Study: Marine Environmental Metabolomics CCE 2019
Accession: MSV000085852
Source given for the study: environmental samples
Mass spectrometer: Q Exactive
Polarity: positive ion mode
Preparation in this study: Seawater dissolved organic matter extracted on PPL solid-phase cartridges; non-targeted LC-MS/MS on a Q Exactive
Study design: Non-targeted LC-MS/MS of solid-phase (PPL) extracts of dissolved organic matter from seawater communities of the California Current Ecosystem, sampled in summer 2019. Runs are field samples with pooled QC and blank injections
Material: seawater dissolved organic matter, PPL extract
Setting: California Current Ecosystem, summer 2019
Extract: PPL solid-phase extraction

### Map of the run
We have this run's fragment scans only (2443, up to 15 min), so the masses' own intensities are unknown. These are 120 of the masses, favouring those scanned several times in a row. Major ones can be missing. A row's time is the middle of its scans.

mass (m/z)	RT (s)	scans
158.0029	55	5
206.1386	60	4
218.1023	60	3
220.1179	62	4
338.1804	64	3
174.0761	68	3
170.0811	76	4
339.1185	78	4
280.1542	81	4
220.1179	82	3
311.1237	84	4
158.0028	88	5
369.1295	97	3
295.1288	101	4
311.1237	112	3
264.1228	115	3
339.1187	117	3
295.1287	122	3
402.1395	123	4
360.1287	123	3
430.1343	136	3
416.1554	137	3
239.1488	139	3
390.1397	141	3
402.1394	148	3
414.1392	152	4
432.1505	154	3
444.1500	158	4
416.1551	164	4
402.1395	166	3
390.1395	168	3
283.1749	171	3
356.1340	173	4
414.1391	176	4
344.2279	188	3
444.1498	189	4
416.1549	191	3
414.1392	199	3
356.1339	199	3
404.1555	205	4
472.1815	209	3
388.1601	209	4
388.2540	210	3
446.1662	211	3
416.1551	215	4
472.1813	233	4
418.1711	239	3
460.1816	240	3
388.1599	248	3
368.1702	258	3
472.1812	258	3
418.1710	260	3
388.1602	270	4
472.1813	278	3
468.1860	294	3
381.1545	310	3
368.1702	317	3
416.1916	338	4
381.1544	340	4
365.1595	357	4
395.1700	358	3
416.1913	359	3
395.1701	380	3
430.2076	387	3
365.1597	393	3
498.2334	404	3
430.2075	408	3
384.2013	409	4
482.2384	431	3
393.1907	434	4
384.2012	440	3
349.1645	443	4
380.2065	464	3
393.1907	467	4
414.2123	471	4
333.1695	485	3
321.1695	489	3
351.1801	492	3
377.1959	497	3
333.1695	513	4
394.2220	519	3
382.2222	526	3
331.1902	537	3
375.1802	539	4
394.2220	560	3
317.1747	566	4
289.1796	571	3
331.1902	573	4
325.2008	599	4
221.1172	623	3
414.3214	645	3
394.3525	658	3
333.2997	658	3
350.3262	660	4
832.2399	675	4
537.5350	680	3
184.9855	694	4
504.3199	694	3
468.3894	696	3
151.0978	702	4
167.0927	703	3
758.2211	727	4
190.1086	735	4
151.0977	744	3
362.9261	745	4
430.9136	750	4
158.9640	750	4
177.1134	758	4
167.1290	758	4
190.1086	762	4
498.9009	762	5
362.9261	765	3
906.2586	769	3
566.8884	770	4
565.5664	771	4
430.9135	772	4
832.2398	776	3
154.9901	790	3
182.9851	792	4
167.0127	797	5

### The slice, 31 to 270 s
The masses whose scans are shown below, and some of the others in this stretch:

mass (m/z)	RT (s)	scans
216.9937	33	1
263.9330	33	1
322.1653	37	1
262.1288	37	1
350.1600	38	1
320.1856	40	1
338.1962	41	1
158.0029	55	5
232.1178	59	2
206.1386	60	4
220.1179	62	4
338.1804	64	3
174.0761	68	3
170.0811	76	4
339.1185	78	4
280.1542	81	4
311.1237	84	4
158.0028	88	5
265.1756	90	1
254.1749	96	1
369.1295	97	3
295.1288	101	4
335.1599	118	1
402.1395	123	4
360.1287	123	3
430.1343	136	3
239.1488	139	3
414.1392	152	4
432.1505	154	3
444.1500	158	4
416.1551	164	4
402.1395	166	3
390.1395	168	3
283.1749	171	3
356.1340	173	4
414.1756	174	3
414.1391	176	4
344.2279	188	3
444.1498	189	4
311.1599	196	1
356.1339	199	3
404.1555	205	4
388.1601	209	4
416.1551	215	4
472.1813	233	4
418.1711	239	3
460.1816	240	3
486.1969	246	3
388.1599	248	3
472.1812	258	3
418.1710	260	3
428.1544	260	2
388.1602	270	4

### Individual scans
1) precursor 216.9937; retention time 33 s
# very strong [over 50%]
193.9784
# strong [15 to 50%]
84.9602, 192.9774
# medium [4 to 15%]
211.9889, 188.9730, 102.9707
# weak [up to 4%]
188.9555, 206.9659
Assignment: Reads as inorganic or metal-containing ion. Estimated probability 0.80.

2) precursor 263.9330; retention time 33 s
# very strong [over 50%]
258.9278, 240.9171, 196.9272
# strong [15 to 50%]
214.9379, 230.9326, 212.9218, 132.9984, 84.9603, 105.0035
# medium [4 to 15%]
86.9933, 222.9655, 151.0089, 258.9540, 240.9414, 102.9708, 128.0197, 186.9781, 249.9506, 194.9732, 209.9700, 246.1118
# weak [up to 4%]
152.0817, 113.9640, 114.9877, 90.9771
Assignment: Reads as inorganic or metal-containing ion. Estimated probability 0.80.

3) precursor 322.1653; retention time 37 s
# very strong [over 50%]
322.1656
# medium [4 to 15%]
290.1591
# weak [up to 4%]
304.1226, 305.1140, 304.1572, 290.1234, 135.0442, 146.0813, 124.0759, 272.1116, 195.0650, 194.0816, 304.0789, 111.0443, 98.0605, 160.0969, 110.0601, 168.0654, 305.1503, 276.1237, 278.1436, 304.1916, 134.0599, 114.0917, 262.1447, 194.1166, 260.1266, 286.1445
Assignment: Best ion formula, uncertain: C17H24NO5+. This ion alone may not settle the call. Estimated probability 0.80.
Fragment ions:
- 98.0605: C5H8NO+
- 110.0601: C6H8NO+
- 111.0443: C6H7O2+
- 114.0917: C6H12NO+
- 124.0759: C7H10NO+
- 134.0599: C8H8NO+
- 135.0442: C8H7O2+
- 146.0813: C6H12NO3+
- 160.0969: C7H14NO3+
- 168.0654: C8H10NO3+
- 194.0816: C10H12NO3+
- 195.0650: C10H11O4+
- 262.1447: C15H20NO3+ (loss of C2H4O2)
- 276.1237: C15H18NO4+ (loss of C2H6O)
- 286.1445: C17H20NO3+ (loss of 2 H2O)
- 322.1656: C17H24NO5+ precursor

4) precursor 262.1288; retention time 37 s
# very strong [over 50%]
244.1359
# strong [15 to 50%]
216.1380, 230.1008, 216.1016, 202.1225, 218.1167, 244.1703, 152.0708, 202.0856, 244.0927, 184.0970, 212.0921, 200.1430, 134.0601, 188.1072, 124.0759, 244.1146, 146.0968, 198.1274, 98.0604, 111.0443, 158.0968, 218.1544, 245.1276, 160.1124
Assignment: Best ion formula, uncertain: C11H20NO6+. The call may need more than this one scan.

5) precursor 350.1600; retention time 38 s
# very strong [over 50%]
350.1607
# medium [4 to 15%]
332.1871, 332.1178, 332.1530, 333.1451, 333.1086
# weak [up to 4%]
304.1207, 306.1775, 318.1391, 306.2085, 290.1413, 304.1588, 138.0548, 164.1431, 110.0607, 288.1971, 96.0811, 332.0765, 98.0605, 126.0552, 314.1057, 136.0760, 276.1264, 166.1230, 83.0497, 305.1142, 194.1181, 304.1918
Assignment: Low-mass fragments fit 166.1230 C10H16NO+, 136.0760 C8H10NO+, 126.0552 C6H8NO2+, 110.0607 C6H8NO+, 98.0605 C5H8NO+, 96.0811 C6H10N+, 83.0497 C5H7O+. Commonly read as 136.0760 (tyrosine immonium), though other structures fit.

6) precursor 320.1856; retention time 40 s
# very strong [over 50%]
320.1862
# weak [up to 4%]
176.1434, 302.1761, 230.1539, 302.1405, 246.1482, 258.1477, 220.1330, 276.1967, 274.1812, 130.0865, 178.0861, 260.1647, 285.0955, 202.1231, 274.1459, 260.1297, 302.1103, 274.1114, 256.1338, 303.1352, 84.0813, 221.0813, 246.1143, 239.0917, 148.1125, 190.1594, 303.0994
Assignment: Composition C18H26NO4+; not identified further. Estimated probability 0.99.
Fragment ions:
- 84.0813: C5H10N+
- 130.0865: C6H12NO2+
- 148.1125: C10H14N+
- 176.1434: C12H18N+
- 178.0861: C10H12NO2+
- 190.1594: C13H20N+
- 202.1231: C13H16NO+
- 220.1330: C13H18NO2+
- 221.0813: C12H13O4+ (loss of C6H13N)
- 230.1539: C15H20NO+ (loss of C3H6O3)
- 246.1143: C14H16NO3+ (loss of C4H10O)
- 256.1338: C16H18NO2+
- 260.1297: C15H18NO3+ (loss of C3H8O)
- 260.1647: C16H22NO2+ (loss of C2H4O2)
- 274.1812: C17H24NO2+ (loss of CH2O2)
- 276.1967: C17H26NO2+ (loss of CO2)
- 302.1761: C18H24NO3+ (loss of H2O)
- 320.1862: C18H26NO4+ precursor

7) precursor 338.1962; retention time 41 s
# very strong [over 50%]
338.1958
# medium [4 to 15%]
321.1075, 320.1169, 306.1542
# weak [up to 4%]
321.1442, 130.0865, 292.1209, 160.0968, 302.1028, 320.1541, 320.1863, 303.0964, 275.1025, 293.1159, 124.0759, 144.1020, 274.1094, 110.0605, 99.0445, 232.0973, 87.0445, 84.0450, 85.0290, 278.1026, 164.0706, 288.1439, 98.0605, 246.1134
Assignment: Best ion formula, uncertain: C18H28NO5+. This ion alone may not settle the call.

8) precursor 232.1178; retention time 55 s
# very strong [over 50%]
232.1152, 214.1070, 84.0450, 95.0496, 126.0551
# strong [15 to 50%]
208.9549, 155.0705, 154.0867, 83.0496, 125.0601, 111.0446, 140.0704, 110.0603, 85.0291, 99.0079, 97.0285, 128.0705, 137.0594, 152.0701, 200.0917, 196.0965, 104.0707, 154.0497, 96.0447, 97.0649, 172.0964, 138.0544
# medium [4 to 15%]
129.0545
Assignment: Composition C10H18NO5+; not identified further. Estimated probability 1.00.
Fragment ions:
- 83.0496: C5H7O+
- 84.0450: C4H6NO+
- 85.0291: C4H5O2+
- 95.0496: C6H7O+
- 96.0447: C5H6NO+
- 97.0285: C5H5O2+
- 97.0649: C6H9O+
- 99.0079: C4H3O3+
- 104.0707: C4H10NO2+
- 110.0603: C6H8NO+
- 111.0446: C6H7O2+
- 125.0601: C7H9O2+
- 126.0551: C6H8NO2+
- 128.0705: C6H10NO2+
- 129.0545: C6H9O3+
- 137.0594: C8H9O2+
- 138.0544: C7H8NO2+
- 140.0704: C7H10NO2+ (loss of C3H8O3)
- 152.0701: C8H10NO2+
- 154.0497: C7H8NO3+
- 154.0867: C8H12NO2+ (loss of C2H6O3)
- 155.0705: C8H11O3+ (loss of C2H7NO2)
- 172.0964: C8H14NO3+ (loss of C2H4O2)
- 196.0965: C10H14NO3+ (loss of 2 H2O)
- 200.0917: C9H14NO4+ (loss of CH4O)

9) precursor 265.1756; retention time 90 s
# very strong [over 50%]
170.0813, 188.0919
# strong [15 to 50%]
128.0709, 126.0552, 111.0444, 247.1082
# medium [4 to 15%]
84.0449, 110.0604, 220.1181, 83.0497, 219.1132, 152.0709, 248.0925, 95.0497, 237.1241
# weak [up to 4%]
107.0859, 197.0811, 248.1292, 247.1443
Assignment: Ion C11H25N2O5+, likely [M+NH4]+ of C11H21NO5; structure open. Estimated probability 0.81.
Fragment ions:
- 83.0497: C5H7O+
- 84.0449: C4H6NO+
- 95.0497: C6H7O+
- 110.0604: C6H8NO+
- 111.0444: C6H7O2+
- 126.0552: C6H8NO2+
- 128.0709: C6H10NO2+
- 152.0709: C8H10NO2+
- 170.0813: C8H12NO3+
- 188.0919: C8H14NO4+
- 220.1181: C9H18NO5+ (loss of C2H7N)

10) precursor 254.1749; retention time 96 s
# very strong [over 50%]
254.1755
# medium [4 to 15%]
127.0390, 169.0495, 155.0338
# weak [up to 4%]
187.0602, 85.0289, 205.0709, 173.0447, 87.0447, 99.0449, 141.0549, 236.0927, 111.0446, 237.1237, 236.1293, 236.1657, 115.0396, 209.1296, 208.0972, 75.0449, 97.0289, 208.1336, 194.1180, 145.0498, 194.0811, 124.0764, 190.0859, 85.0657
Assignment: Best ion formula, uncertain: C14H24NO3+.

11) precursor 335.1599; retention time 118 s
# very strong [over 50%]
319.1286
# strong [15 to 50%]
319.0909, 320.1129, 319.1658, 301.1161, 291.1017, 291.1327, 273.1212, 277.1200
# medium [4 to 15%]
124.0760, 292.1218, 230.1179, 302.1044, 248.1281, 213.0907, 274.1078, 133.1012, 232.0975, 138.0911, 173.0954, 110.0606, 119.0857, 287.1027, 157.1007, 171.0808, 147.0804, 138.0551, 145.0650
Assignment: Best ion formula, uncertain: C17H23N2O5+. This ion alone may not settle the call.

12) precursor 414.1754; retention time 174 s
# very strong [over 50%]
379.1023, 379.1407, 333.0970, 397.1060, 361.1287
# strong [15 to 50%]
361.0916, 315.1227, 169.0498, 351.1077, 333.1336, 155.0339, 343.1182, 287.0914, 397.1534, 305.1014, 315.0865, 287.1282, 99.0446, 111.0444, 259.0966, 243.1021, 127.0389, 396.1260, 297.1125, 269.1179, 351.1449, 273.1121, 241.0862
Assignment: Ion C19H28NO9+, likely [M+NH4]+ of C19H24O9; structure open. Estimated probability 0.95.
Fragment ions:
- 99.0446: C5H7O2+
- 111.0444: C6H7O2+
- 127.0389: C6H7O3+
- 155.0339: C7H7O4+
- 169.0498: C8H9O4+
- 269.1179: C17H17O3+
- 273.1121: C16H17O4+
- 287.0914: C16H15O5+
- 287.1282: C17H19O4+
- 297.1125: C18H17O4+
- 315.0865: C17H15O6+
- 315.1227: C18H19O5+
- 333.0970: C17H17O7+
- 333.1336: C18H21O6+
- 343.1182: C19H19O6+
- 351.1077: C17H19O8+
- 351.1449: C18H23O7+ (loss of CH5NO2)
- 361.1287: C19H21O7+ (loss of 2 H2O + NH3)
- 379.1407: C19H23O8+ (loss of H2O + NH3)

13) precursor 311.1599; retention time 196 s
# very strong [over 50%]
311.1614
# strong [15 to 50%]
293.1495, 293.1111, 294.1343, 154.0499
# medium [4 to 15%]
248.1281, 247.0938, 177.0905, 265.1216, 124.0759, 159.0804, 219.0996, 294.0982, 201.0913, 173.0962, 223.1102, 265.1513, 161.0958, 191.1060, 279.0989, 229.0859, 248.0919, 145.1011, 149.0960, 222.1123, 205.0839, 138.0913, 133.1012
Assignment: Best ion formula, uncertain: C15H23N2O5+. This scan alone may not settle the call. Estimated probability 0.87.
Fragment ions:
- 124.0759: C7H10NO+
- 133.1012: C10H13+
- 138.0913: C8H12NO+
- 145.1011: C11H13+
- 149.0960: C10H13O+
- 154.0499: C7H8NO3+
- 159.0804: C11H11O+
- 161.0958: C11H13O+
- 173.0962: C12H13O+
- 177.0905: C11H13O2+
- 201.0913: C13H13O2+
- 222.1123: C12H16NO3+ (loss of C3H7NO2)
- 229.0859: C14H13O3+
- 248.0919: C13H14NO4+
- 248.1281: C14H18NO3+ (loss of CH5NO2)
- 293.1495: C15H21N2O4+ (loss of H2O)
- 294.1343: C15H20NO5+ (loss of NH3)
- 311.1614: C15H23N2O5+ precursor

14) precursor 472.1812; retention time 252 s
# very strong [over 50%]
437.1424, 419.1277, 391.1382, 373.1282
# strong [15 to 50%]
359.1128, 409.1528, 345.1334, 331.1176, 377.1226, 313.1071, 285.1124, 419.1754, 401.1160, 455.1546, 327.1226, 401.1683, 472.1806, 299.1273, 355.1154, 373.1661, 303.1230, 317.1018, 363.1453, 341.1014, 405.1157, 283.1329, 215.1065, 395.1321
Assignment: Composition C21H30NO11+; not identified further. Estimated probability 1.00.
Fragment ions:
- 215.1065: C14H15O2+
- 283.1329: C18H19O3+
- 299.1273: C18H19O4+
- 303.1230: C17H19O5+
- 313.1071: C18H17O5+
- 327.1226: C19H19O5+
- 331.1176: C18H19O6+
- 341.1014: C19H17O6+
- 345.1334: C19H21O6+
- 359.1128: C19H19O7+
- 363.1453: C19H23O7+
- 373.1282: C20H21O7+
- 377.1226: C19H21O8+
- 391.1382: C20H23O8+
- 401.1683: C18H27NO9+•
- 455.1546: C21H27O11+ (loss of NH3)
- 472.1806: C21H30NO11+ precursor

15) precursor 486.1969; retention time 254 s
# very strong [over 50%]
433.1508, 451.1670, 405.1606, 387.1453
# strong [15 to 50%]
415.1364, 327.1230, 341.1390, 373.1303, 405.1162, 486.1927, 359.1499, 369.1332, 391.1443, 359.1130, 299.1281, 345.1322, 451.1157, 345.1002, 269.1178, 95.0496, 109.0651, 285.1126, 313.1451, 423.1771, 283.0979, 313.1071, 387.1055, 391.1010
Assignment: Ion C22H32NO11+, likely [M+NH4]+ of C22H28O11; structure open. This scan alone may not settle the call. Estimated probability 0.93.
Fragment ions:
- 95.0496: C6H7O+
- 109.0651: C7H9O+
- 313.1451: C19H21O4+
- 327.1230: C19H19O5+
- 341.1390: C20H21O5+
- 359.1130: C19H19O7+
- 359.1499: C20H23O6+
- 369.1332: C21H21O6+
- 373.1303: C20H21O7+
- 387.1453: C21H23O7+
- 433.1508: C22H25O9+ (loss of 2 H2O + NH3)
- 486.1927: C22H32NO11+ precursor

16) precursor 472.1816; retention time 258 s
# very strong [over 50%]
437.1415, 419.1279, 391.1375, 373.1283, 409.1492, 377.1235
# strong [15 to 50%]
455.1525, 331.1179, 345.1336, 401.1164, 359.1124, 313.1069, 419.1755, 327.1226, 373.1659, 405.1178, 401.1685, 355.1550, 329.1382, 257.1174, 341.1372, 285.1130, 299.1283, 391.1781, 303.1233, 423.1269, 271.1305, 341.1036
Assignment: Composition C21H30NO11+; not identified further. Estimated probability 1.00.
Fragment ions:
- 257.1174: C16H17O3+
- 299.1283: C18H19O4+
- 303.1233: C17H19O5+
- 313.1069: C18H17O5+
- 327.1226: C19H19O5+
- 329.1382: C19H21O5+
- 331.1179: C18H19O6+
- 341.1036: C19H17O6+
- 345.1336: C19H21O6+
- 359.1124: C19H19O7+
- 373.1283: C20H21O7+
- 377.1235: C19H21O8+
- 401.1685: C18H27NO9+•
- 405.1178: C20H21O9+
- 409.1492: C20H25O9+ (loss of CH5NO2)

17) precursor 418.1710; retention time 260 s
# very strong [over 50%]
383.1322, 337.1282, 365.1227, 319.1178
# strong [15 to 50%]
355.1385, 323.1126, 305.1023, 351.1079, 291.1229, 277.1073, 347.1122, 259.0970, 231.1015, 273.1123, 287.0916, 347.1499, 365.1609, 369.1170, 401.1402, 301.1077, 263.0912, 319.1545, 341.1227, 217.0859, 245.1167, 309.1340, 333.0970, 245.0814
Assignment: Ion C18H28NO10+, likely [M+NH4]+ of C18H24O10; structure open. Estimated probability 0.95.
Fragment ions:
- 217.0859: C13H13O3+
- 259.0970: C15H15O4+
- 273.1123: C16H17O4+
- 277.1073: C15H17O5+
- 287.0916: C16H15O5+
- 291.1229: C16H19O5+
- 301.1077: C17H17O5+
- 305.1023: C16H17O6+
- 309.1340: C16H21O6+
- 319.1178: C17H19O6+
- 323.1126: C16H19O7+
- 333.0970: C17H17O7+
- 337.1282: C17H21O7+
- 341.1227: C16H21O8+ (loss of C2H7NO2)
- 347.1122: C18H19O7+
- 351.1079: C17H19O8+
- 355.1385: C17H23O8+ (loss of CH5NO2)
- 365.1227: C18H21O8+ (loss of 2 H2O + NH3)

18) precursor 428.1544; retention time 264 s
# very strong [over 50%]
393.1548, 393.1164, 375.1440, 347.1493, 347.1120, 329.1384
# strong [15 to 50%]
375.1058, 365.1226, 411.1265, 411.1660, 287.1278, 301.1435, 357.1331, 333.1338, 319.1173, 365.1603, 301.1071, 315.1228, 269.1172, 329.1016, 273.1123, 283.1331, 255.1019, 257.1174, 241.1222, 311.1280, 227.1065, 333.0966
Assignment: Ion C19H26NO10+, likely [M+NH4]+ of C19H22O10; structure open. Estimated probability 0.91.
Fragment ions:
- 227.1065: C15H15O2+
- 241.1222: C16H17O2+
- 255.1019: C16H15O3+
- 257.1174: C16H17O3+
- 269.1172: C17H17O3+
- 273.1123: C16H17O4+
- 283.1331: C18H19O3+
- 287.1278: C17H19O4+
- 301.1071: C17H17O5+
- 301.1435: C18H21O4+
- 315.1228: C18H19O5+
- 319.1173: C17H19O6+
- 329.1016: C18H17O6+
- 333.0966: C17H17O7+
- 333.1338: C18H21O6+ (loss of CH5NO4)
- 347.1120: C18H19O7+
- 365.1226: C18H21O8+ (loss of CH5NO2)

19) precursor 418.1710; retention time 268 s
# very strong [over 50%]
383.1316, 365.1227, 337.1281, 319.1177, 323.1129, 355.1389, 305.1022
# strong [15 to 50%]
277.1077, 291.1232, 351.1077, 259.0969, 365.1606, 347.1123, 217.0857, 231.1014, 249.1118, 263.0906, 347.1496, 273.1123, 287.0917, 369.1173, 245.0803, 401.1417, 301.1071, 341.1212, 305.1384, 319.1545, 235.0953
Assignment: Ion C18H28NO10+, likely [M+NH4]+ of C18H24O10; structure open. Estimated probability 0.95.
Fragment ions:
- 217.0857: C13H13O3+
- 249.1118: C14H17O4+
- 259.0969: C15H15O4+
- 273.1123: C16H17O4+
- 277.1077: C15H17O5+
- 287.0917: C16H15O5+
- 291.1232: C16H19O5+
- 301.1071: C17H17O5+
- 305.1022: C16H17O6+
- 305.1384: C17H21O5+
- 319.1177: C17H19O6+
- 323.1129: C16H19O7+
- 337.1281: C17H21O7+
- 347.1123: C18H19O7+
- 351.1077: C17H19O8+
- 355.1389: C17H23O8+ (loss of CH5NO2)
- 365.1227: C18H21O8+ (loss of 2 H2O + NH3)

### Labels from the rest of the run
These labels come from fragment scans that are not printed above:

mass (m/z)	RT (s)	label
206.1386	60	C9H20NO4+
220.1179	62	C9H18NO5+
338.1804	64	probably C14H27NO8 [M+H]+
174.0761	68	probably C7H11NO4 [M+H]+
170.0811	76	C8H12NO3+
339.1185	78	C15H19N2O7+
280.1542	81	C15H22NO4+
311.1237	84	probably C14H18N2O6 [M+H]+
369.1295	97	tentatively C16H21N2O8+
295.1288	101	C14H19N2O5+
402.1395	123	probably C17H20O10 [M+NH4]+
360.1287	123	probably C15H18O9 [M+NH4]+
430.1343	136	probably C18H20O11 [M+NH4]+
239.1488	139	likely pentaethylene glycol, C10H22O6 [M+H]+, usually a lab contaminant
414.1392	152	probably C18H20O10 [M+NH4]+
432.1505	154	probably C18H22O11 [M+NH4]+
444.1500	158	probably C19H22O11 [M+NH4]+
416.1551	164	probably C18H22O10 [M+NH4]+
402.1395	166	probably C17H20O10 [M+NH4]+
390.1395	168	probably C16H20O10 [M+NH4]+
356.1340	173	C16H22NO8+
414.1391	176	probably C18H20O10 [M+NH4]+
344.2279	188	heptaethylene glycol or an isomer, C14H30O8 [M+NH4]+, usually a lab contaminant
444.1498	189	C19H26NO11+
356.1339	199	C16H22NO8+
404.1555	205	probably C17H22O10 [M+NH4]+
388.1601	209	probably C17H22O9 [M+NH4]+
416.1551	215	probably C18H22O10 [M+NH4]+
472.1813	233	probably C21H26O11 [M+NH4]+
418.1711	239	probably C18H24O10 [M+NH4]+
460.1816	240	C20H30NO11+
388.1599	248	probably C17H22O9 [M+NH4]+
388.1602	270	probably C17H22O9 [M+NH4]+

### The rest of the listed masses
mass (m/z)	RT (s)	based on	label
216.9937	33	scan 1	probably an inorganic or metal-containing ion
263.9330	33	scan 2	probably an inorganic or metal-containing ion
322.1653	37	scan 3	tentatively C17H24NO5+
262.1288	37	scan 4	tentatively C11H20NO6+
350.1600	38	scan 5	unknown
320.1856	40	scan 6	C18H26NO4+
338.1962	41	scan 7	tentatively C18H28NO5+
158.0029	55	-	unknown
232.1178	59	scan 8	C10H18NO5+
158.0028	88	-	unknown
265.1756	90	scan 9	probably C11H21NO5 [M+NH4]+
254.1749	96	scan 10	tentatively C14H24NO3+
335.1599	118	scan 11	tentatively C17H23N2O5+
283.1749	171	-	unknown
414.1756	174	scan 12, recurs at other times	probably C19H24O9 [M+NH4]+ (perhaps background, or a peak's tail)
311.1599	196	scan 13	tentatively C15H23N2O5+
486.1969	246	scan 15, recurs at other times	probably C22H28O11 [M+NH4]+ (perhaps background, or a peak's tail)
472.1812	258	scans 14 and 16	C21H30NO11+
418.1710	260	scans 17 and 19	probably C18H24O10 [M+NH4]+
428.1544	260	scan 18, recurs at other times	probably C19H22O10 [M+NH4]+ (perhaps background, or a peak's tail)